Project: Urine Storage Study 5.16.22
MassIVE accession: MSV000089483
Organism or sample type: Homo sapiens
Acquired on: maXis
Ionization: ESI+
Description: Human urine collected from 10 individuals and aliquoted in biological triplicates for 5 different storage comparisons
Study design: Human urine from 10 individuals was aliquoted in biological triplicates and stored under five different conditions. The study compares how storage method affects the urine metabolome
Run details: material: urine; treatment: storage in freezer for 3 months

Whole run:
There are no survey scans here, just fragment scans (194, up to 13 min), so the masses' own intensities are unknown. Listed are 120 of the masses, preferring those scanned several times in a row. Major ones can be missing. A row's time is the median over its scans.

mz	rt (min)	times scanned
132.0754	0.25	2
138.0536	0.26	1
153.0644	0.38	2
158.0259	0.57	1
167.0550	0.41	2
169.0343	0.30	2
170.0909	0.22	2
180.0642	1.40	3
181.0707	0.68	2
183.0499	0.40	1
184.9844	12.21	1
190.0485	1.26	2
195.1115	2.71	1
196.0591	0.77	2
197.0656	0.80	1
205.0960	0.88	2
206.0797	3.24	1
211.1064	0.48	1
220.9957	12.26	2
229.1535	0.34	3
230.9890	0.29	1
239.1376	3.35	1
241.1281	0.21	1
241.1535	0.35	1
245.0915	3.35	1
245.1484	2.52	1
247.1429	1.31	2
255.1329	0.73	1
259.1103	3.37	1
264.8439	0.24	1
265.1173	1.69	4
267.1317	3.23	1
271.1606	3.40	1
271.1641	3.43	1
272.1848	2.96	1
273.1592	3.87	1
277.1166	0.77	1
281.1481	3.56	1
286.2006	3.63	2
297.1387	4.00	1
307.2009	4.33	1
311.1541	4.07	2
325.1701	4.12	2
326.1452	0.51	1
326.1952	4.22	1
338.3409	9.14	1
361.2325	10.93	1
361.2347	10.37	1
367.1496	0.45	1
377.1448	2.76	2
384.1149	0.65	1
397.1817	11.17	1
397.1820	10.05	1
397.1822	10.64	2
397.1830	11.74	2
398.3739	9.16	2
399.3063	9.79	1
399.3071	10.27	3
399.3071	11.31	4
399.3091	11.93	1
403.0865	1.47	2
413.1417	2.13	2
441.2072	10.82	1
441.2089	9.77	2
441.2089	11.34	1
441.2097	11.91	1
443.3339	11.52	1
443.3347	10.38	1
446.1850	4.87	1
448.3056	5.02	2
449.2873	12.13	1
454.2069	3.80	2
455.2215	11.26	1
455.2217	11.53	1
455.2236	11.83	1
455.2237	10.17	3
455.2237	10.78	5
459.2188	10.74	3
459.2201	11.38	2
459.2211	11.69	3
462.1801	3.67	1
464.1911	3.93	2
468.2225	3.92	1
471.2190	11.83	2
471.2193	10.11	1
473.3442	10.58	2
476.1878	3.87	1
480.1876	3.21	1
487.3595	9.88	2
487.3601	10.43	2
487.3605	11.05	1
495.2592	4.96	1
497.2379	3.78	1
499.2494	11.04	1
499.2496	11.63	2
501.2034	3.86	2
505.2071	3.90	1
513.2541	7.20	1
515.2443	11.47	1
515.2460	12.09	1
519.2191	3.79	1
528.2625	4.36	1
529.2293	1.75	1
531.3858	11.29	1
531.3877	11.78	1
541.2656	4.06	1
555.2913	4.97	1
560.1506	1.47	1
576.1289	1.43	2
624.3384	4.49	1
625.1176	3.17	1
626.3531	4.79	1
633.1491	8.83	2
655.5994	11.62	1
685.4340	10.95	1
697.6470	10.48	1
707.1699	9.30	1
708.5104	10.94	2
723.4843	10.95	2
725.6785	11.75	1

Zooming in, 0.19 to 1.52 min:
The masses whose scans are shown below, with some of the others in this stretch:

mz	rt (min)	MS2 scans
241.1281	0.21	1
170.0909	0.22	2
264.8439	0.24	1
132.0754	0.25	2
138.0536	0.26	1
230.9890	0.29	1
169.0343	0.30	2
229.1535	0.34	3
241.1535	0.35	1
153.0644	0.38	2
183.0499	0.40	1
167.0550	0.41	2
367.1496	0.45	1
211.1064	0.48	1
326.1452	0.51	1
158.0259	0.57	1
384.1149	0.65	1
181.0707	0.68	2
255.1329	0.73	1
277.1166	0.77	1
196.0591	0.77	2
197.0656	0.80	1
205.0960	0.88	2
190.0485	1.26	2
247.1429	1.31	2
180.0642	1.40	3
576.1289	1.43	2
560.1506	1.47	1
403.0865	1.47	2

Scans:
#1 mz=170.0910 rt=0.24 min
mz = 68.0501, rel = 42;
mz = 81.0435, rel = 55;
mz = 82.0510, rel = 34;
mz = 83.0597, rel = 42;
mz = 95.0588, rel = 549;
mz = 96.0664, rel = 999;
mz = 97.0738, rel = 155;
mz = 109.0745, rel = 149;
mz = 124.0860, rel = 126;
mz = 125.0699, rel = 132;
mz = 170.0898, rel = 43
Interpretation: 3-methylhistidine, C7H11N3O2, [M+H]+, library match (level 2). SMILES Cn1cncc1CC(N)C(=O)O Ambiguous: 1-Methyl-L-histidine (Cn1cnc(CC(N)C(=O)O)c1) fits too.
Peak formulas, by exact mass:
  81.0435 C4H5N2+ (C3H7NO2 lost)
  83.0597 C4H7N2+ (C3H5NO2 lost)
  95.0588 C5H7N2+ (C2H5NO2 lost)
  97.0738 C5H9N2+ (C2H3NO2 lost)
  109.0745 C6H9N2+ (CH3NO2 lost)
  170.0898 precursor

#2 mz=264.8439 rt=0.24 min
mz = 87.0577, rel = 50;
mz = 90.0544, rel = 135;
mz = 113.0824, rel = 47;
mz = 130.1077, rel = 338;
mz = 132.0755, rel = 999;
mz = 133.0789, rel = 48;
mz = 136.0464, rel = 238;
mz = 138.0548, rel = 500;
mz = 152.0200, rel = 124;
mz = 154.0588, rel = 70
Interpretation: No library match. No formula scored well.

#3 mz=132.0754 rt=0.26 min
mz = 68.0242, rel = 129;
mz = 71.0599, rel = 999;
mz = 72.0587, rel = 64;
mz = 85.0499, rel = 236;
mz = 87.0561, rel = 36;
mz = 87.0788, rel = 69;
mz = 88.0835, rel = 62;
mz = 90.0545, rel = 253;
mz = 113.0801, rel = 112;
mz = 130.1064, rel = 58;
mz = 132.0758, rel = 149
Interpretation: C4H10N3O2+; most likely C4H9N3O2 as [M+H]+. No structure assigned. Confidence 1.00.
Peak formulas, by exact mass:
  71.0599 C3H7N2+ (CH3NO2 lost)
  90.0545 C3H8NO2+ (CH2N2 lost)
  132.0758 precursor
Ranked candidates for C4H9N3O2 [M+H]+:
  Creatine, CN(CC(=O)O)C(=N)N, p=0.23
  2-carbamimidamidopropanoic acid, CC(NC(=N)N)C(=O)O, p=0.04
  (N,N-dimethylcarbamimidoyl)carbamic acid, CN(C)C(=N)NC(=O)O, p=0.03
  (2-amino-2-iminoethyl)-methylcarbamic acid, CN(CC(=N)N)C(=O)O, p=0.03
  not listed, p=0.67

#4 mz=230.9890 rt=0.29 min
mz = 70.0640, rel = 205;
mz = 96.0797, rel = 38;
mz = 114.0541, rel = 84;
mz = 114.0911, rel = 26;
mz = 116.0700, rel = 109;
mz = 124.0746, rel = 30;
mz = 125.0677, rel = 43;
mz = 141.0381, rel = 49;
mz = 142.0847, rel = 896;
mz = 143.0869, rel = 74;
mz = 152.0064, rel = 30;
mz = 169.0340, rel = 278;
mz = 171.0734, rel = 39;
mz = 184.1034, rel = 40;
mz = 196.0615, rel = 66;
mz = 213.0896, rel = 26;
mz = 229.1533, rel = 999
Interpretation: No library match. No formula scored well.

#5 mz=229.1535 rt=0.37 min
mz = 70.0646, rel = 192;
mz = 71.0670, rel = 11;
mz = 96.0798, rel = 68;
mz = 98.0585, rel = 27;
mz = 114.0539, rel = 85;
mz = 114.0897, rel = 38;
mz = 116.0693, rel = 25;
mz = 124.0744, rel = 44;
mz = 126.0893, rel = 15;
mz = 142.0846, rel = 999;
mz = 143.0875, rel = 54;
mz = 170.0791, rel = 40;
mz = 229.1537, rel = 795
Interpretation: Tentatively Tmap, CC(C(=O)N1CCCC1C(=O)[O-])[N+](C)(C)C (C11H21N2O3, [M]+). Confidence 0.69.
Peak formulas, by exact mass:
  70.0646 C4H8N+
  96.0798 C6H10N+
  114.0539 C5H8NO2+
  124.0744 C7H10NO+
  142.0846 C7H12NO2+ (C4H9NO lost)
  170.0791 C8H12NO3+ (C3H9N lost)
  229.1537 precursor
Ranked candidates:
  Tmap, CC(C(=O)N1CCCC1C(=O)[O-])[N+](C)(C)C as [M]+, p=0.69
  C[N+](C)(C)CCC(=O)N1CCCC1C(=O)O as [M]+ (in silico), p=0.03
  not listed, p=0.28

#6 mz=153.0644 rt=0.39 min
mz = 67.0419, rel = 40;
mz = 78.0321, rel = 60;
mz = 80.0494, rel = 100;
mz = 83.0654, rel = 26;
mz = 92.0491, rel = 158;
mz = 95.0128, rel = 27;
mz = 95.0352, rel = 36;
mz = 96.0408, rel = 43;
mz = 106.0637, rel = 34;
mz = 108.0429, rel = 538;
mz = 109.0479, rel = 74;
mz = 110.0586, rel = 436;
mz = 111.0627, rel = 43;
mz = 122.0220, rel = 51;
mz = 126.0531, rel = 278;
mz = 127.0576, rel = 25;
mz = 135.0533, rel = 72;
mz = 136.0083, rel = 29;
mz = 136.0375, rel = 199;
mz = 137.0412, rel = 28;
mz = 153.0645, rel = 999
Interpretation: Best structure, with high confidence: N1-Methyl-2-pyridone-5-carboxamide, Cn1cc(C(N)=O)ccc1=O (C7H8N2O2, [M+H]+). Confidence 0.97. Likely class: Pyridines and derivatives.
Peak formulas, by exact mass:
  78.0321 C5H4N+ (C2H5NO2 lost)
  80.0494 C5H6N+ (C2H3NO2 lost)
  92.0491 C6H6N+ (CH3NO2 lost)
  95.0128 C5H3O2+ (C2H6N2 lost)
  108.0429 C6H6NO+ (CH3NO lost)
  110.0586 C6H8NO+ (HNCO lost)
  122.0220 C6H4NO2+ (CH5N lost)
  126.0531 C6H8NO2+ (HCN lost)
  135.0533 C7H7N2O+ (H2O lost)
  136.0375 C7H6NO2+ (NH3 lost)
  153.0645 precursor
Ranked candidates for C7H8N2O2 [M+H]+:
  N1-Methyl-2-pyridone-5-carboxamide, Cn1cc(C(N)=O)ccc1=O, p=0.97
  not listed, p=0.03

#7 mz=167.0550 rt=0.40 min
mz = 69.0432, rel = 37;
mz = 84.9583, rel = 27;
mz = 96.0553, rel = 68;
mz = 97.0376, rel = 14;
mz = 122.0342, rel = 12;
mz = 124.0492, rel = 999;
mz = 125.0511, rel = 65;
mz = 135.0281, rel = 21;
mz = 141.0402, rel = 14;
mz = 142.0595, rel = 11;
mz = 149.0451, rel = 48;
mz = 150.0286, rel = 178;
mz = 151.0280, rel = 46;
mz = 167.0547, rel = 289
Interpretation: C6H7N4O2+; most likely C6H6N4O2 as [M+H]+. No structure assigned. Confidence 1.00.
Peak formulas, by exact mass:
  96.0553 C4H6N3+ (C2HNO2 lost)
  124.0492 C5H6N3O+ (HNCO lost)
  149.0451 C6H5N4O+ (H2O lost)
  150.0286 C6H4N3O2+ (NH3 lost)
  167.0547 precursor
Ranked candidates for C6H6N4O2 [M+H]+:
  7-methylxanthine, Cn1cnc2nc(O)nc(O)c21, p=0.12
  Cn1c(O)nc(O)c2ncnc1-2 (in silico), p=0.05
  not listed, p=0.83

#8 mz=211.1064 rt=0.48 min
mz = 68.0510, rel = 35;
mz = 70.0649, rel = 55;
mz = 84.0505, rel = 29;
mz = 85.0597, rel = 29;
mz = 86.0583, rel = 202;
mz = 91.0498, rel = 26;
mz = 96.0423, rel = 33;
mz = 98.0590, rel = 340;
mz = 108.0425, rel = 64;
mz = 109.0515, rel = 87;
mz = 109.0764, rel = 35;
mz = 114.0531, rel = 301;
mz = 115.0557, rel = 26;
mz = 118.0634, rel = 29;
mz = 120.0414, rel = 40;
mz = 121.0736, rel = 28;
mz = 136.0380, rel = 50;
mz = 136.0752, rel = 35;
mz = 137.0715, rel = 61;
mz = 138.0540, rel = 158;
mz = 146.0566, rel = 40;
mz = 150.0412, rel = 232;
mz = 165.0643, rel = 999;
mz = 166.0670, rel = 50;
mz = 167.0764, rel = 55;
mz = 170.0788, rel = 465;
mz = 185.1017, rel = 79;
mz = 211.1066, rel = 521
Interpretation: Tentative composition C10H15N2O3+. Confidence 0.59.
Peak formulas, by exact mass:
  70.0649 C4H8N+
  86.0583 C4H8NO+
  98.0590 C5H8NO+
  108.0425 C6H6NO+
  114.0531 C5H8NO2+ (C5H7NO lost)
  136.0380 C7H6NO2+ (C3H9NO lost)
  138.0540 C7H8NO2+ (C3H7NO lost)
  150.0412 C7H6N2O2+•
  165.0643 C8H9N2O2+ (C2H6O lost)
  170.0788 C8H12NO3+ (C2H3N lost)
  211.1066 precursor

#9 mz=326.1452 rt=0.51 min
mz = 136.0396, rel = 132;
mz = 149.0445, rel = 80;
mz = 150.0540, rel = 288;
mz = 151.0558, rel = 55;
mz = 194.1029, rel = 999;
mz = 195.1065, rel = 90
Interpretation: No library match. No formula scored well. Neutral losses: C5H8O4 to 194.1029.

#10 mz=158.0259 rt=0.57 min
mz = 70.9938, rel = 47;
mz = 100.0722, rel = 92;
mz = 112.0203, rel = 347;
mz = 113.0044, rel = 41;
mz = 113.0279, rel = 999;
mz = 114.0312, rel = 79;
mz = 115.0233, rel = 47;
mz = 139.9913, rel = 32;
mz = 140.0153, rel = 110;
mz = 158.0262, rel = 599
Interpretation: [M+H]+ of C6H7NO2S, probably Cc1ncsc1CC(=O)O. Confidence 0.74.
Peak formulas, by exact mass:
  70.9938 C3H3S+ (C3H5NO2 lost)
  112.0203 C5H6NS+ (CH2O2 lost)
  113.0044 C5H5OS+ (CH3NO lost)
  140.0153 C6H6NOS+ (H2O lost)
  158.0262 precursor
Ranked candidates for C6H7NO2S [M+H]+:
  Cc1ncsc1CC(=O)O, p=0.74
  not listed, p=0.26

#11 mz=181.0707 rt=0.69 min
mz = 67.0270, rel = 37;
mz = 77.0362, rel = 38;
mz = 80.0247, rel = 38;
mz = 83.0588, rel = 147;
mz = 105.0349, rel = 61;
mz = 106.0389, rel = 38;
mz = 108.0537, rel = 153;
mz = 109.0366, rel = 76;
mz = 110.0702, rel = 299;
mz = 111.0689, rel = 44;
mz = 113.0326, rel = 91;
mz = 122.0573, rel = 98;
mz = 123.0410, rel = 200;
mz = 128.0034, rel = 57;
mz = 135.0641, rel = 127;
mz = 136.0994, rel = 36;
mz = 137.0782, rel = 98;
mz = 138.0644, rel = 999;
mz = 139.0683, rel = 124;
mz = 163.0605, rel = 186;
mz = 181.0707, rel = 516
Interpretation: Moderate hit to Theobromine, Cn1cnc2c1c(=O)[nH]c(=O)n2C; C7H8N4O2 as [M+H]+. The formula is firmer than the structure.
Peak formulas, by exact mass:
  83.0588 C4H7N2+ (C3H2N2O2 lost)
  108.0537 C5H6N3+ (C2H3NO2 lost)
  110.0702 C5H8N3+ (C2HNO2 lost)
  113.0326 C4H5N2O2+ (C3H4N2 lost)
  135.0641 C6H7N4+ (CH2O2 lost)
  138.0644 C6H8N3O+ (HNCO lost)
  163.0605 C7H7N4O+ (H2O lost)
  181.0707 precursor

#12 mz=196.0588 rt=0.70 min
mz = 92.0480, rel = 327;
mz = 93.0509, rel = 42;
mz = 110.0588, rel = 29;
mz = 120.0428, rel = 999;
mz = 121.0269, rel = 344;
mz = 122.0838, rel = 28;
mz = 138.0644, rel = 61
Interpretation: C9H10NO4+; most likely C9H9NO4 as [M+H]+. No structure assigned. Confidence 0.98. Likely class: Benzene and substituted derivatives.
Peak formulas, by exact mass:
  92.0480 C6H6N+
  120.0428 C7H6NO+ (C2H4O3 lost)
  121.0269 C7H5O2+ (C2H5NO2 lost)
Ranked candidates for C9H9NO4 [M+H]+:
  2-(4-aminobenzoyl)oxyacetic acid, Nc1ccc(C(=O)OCC(=O)O)cc1 (in silico), p=0.13
  not listed, p=0.87

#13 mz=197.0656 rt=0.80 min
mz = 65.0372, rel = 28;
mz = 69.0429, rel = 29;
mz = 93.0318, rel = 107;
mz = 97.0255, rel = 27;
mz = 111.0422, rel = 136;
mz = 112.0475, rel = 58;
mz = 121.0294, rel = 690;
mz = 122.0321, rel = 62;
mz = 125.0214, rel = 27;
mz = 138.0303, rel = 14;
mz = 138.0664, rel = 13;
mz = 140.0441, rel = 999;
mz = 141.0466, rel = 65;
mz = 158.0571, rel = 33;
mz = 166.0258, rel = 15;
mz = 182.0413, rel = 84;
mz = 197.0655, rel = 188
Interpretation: Tentatively 1,7-dimethyluric acid, Cn1c(=O)[nH]c2[nH]c(=O)n(C)c2c1=O (C7H8N4O3, [M+H]+). Confidence 0.63. Likely class: Imidazopyrimidines.
Peak formulas, by exact mass:
  140.0441 C5H6N3O2+ (C2H3NO lost)
  197.0655 precursor
Ranked candidates for C7H8N4O3 [M+H]+:
  1,7-dimethyluric acid, Cn1c(=O)[nH]c2[nH]c(=O)n(C)c2c1=O, p=0.63
  1,3-dimethyluric acid, Cn1c(=O)c2[nH]c(=O)[nH]c2n(C)c1=O, p=0.04
  not listed, p=0.33

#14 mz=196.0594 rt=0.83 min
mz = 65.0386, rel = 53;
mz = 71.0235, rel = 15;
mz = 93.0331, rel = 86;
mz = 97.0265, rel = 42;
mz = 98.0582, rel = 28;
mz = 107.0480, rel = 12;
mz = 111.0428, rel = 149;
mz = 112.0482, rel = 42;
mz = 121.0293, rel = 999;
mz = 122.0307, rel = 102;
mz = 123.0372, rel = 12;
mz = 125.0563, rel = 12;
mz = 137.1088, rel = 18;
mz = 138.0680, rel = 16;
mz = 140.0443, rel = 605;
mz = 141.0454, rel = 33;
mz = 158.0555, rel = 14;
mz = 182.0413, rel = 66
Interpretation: Ion formula C9H10NO4+; adduct and structure open. A better scan would help confirm this.

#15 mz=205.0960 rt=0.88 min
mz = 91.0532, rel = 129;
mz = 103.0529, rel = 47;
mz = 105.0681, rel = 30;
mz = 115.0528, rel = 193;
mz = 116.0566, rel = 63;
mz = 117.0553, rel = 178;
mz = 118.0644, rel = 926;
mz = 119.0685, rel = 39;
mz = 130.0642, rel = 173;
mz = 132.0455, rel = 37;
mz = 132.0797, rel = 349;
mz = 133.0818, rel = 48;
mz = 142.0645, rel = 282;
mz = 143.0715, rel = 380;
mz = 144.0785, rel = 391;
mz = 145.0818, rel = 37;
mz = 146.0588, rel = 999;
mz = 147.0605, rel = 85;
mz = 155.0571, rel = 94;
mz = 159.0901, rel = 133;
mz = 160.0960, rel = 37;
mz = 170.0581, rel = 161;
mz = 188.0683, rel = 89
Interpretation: [M+H]+ of Tryptophan (C11H12N2O2); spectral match. NC(Cc1c[nH]c2ccccc12)C(=O)O.
Peak formulas, by exact mass:
  91.0532 C7H7+
  115.0528 C9H7+ (C2H6N2O2 lost)
  117.0553 C8H7N+•
  118.0644 C8H8N+ (piece *c1c[nH]c2ccccc12)
  130.0642 C9H8N+ indolylmethyl (quinolinium)
  132.0797 C9H10N+ (piece *Cc1c[nH]c2ccccc12)
  142.0645 C10H8N+ (CH5NO2 lost)
  143.0715 C10H9N+•
  144.0785 C10H10N+ (CH3NO2 lost)
  146.0588 C9H8NO+ (C2H5NO lost)
  159.0901 C10H11N2+ tryptophan immonium
  170.0581 C11H8NO+ (H2O + NH3 lost)
  188.0683 C11H10NO2+ (NH3 lost)

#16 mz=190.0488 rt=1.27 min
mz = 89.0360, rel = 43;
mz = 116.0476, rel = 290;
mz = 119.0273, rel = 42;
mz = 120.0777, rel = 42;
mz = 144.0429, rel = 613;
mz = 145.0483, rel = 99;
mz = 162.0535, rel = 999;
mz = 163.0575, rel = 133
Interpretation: [M+H]+ of C10H7NO3, probably Kynurenic acid, O=C(O)c1cc(=O)c2ccccc2[nH]1. Confidence 0.79.
Peak formulas, by exact mass:
  116.0476 C8H6N+ (C2H2O3 lost)
  144.0429 C9H6NO+ (CH2O2 lost)
  162.0535 C9H8NO2+ (CO lost)
Ranked candidates for C10H7NO3 [M+H]+:
  Kynurenic acid, O=C(O)c1cc(=O)c2ccccc2[nH]1, p=0.79
  8-hydroxy-2-quinolinecarboxylic acid, O=C(O)c1ccc2cccc(O)c2n1, p=0.05
  not listed, p=0.16

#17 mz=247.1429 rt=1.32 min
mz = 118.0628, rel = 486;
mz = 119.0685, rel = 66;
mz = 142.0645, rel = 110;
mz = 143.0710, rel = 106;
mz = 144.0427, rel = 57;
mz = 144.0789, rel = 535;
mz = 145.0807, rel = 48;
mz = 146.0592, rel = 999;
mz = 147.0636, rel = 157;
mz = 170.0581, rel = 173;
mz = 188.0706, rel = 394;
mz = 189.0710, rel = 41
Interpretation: Ion formula C14H19N2O2+; adduct and structure open. Confidence 1.00.
Peak formulas, by exact mass:
  118.0628 C8H8N+
  142.0645 C10H8N+
  143.0710 C10H9N+•
  144.0427 C9H6NO+
  144.0789 C10H10N+
  146.0592 C9H8NO+
  170.0581 C11H8NO+

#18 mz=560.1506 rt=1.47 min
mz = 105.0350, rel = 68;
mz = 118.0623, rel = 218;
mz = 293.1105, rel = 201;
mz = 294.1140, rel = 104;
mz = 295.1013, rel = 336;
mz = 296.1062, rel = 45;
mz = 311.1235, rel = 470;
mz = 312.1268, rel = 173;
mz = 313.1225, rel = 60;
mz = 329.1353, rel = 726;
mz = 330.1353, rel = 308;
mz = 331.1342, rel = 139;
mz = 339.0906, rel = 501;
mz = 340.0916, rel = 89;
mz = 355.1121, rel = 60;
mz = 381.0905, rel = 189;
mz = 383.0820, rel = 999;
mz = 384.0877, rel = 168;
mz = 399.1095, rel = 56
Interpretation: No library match. Candidate ion formulas, none certain: C28H27NNaO10+ 0.10.

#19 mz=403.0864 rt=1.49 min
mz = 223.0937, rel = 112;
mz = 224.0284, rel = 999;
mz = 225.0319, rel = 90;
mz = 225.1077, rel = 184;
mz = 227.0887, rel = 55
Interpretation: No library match. Candidate ion formulas, none certain: C15H20N2O9P+ 0.17.

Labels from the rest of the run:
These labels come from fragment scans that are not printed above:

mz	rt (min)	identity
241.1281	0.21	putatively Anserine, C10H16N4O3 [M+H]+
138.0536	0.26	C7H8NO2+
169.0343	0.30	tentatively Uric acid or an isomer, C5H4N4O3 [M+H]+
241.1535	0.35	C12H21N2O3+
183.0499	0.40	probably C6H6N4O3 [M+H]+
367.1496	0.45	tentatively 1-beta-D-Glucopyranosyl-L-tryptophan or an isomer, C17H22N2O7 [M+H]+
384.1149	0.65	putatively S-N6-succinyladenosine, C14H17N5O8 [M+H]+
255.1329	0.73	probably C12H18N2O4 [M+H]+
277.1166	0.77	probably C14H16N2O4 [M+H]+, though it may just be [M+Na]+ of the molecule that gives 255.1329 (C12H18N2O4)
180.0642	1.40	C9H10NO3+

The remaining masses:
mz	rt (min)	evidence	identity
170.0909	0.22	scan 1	putatively 3-methylhistidine or an isomer, C7H11N3O2 [M+H]+
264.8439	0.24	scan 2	unknown
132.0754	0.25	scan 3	probably C4H9N3O2 [M+H]+
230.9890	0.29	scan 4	unknown
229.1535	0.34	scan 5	tentatively Tmap, C11H21N2O3 [M]+
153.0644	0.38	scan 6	N1-Methyl-2-pyridone-5-carboxamide, C7H8N2O2 [M+H]+
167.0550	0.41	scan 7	probably C6H6N4O2 [M+H]+
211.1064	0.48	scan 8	tentatively C10H15N2O3+
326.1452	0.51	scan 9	unknown
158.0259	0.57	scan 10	likely Cc1ncsc1CC(=O)O, C6H7NO2S [M+H]+
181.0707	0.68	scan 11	tentatively Theobromine or an isomer, C7H8N4O2 [M+H]+
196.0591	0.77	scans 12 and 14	probably C9H9NO4 [M+H]+
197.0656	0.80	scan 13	tentatively 1,7-dimethyluric acid, C7H8N4O3 [M+H]+
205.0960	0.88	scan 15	putatively Tryptophan, C11H12N2O2 [M+H]+
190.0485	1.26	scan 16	likely Kynurenic acid, C10H7NO3 [M+H]+
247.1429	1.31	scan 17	C14H19N2O2+
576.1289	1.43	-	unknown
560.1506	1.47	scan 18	unknown
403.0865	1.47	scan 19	unknown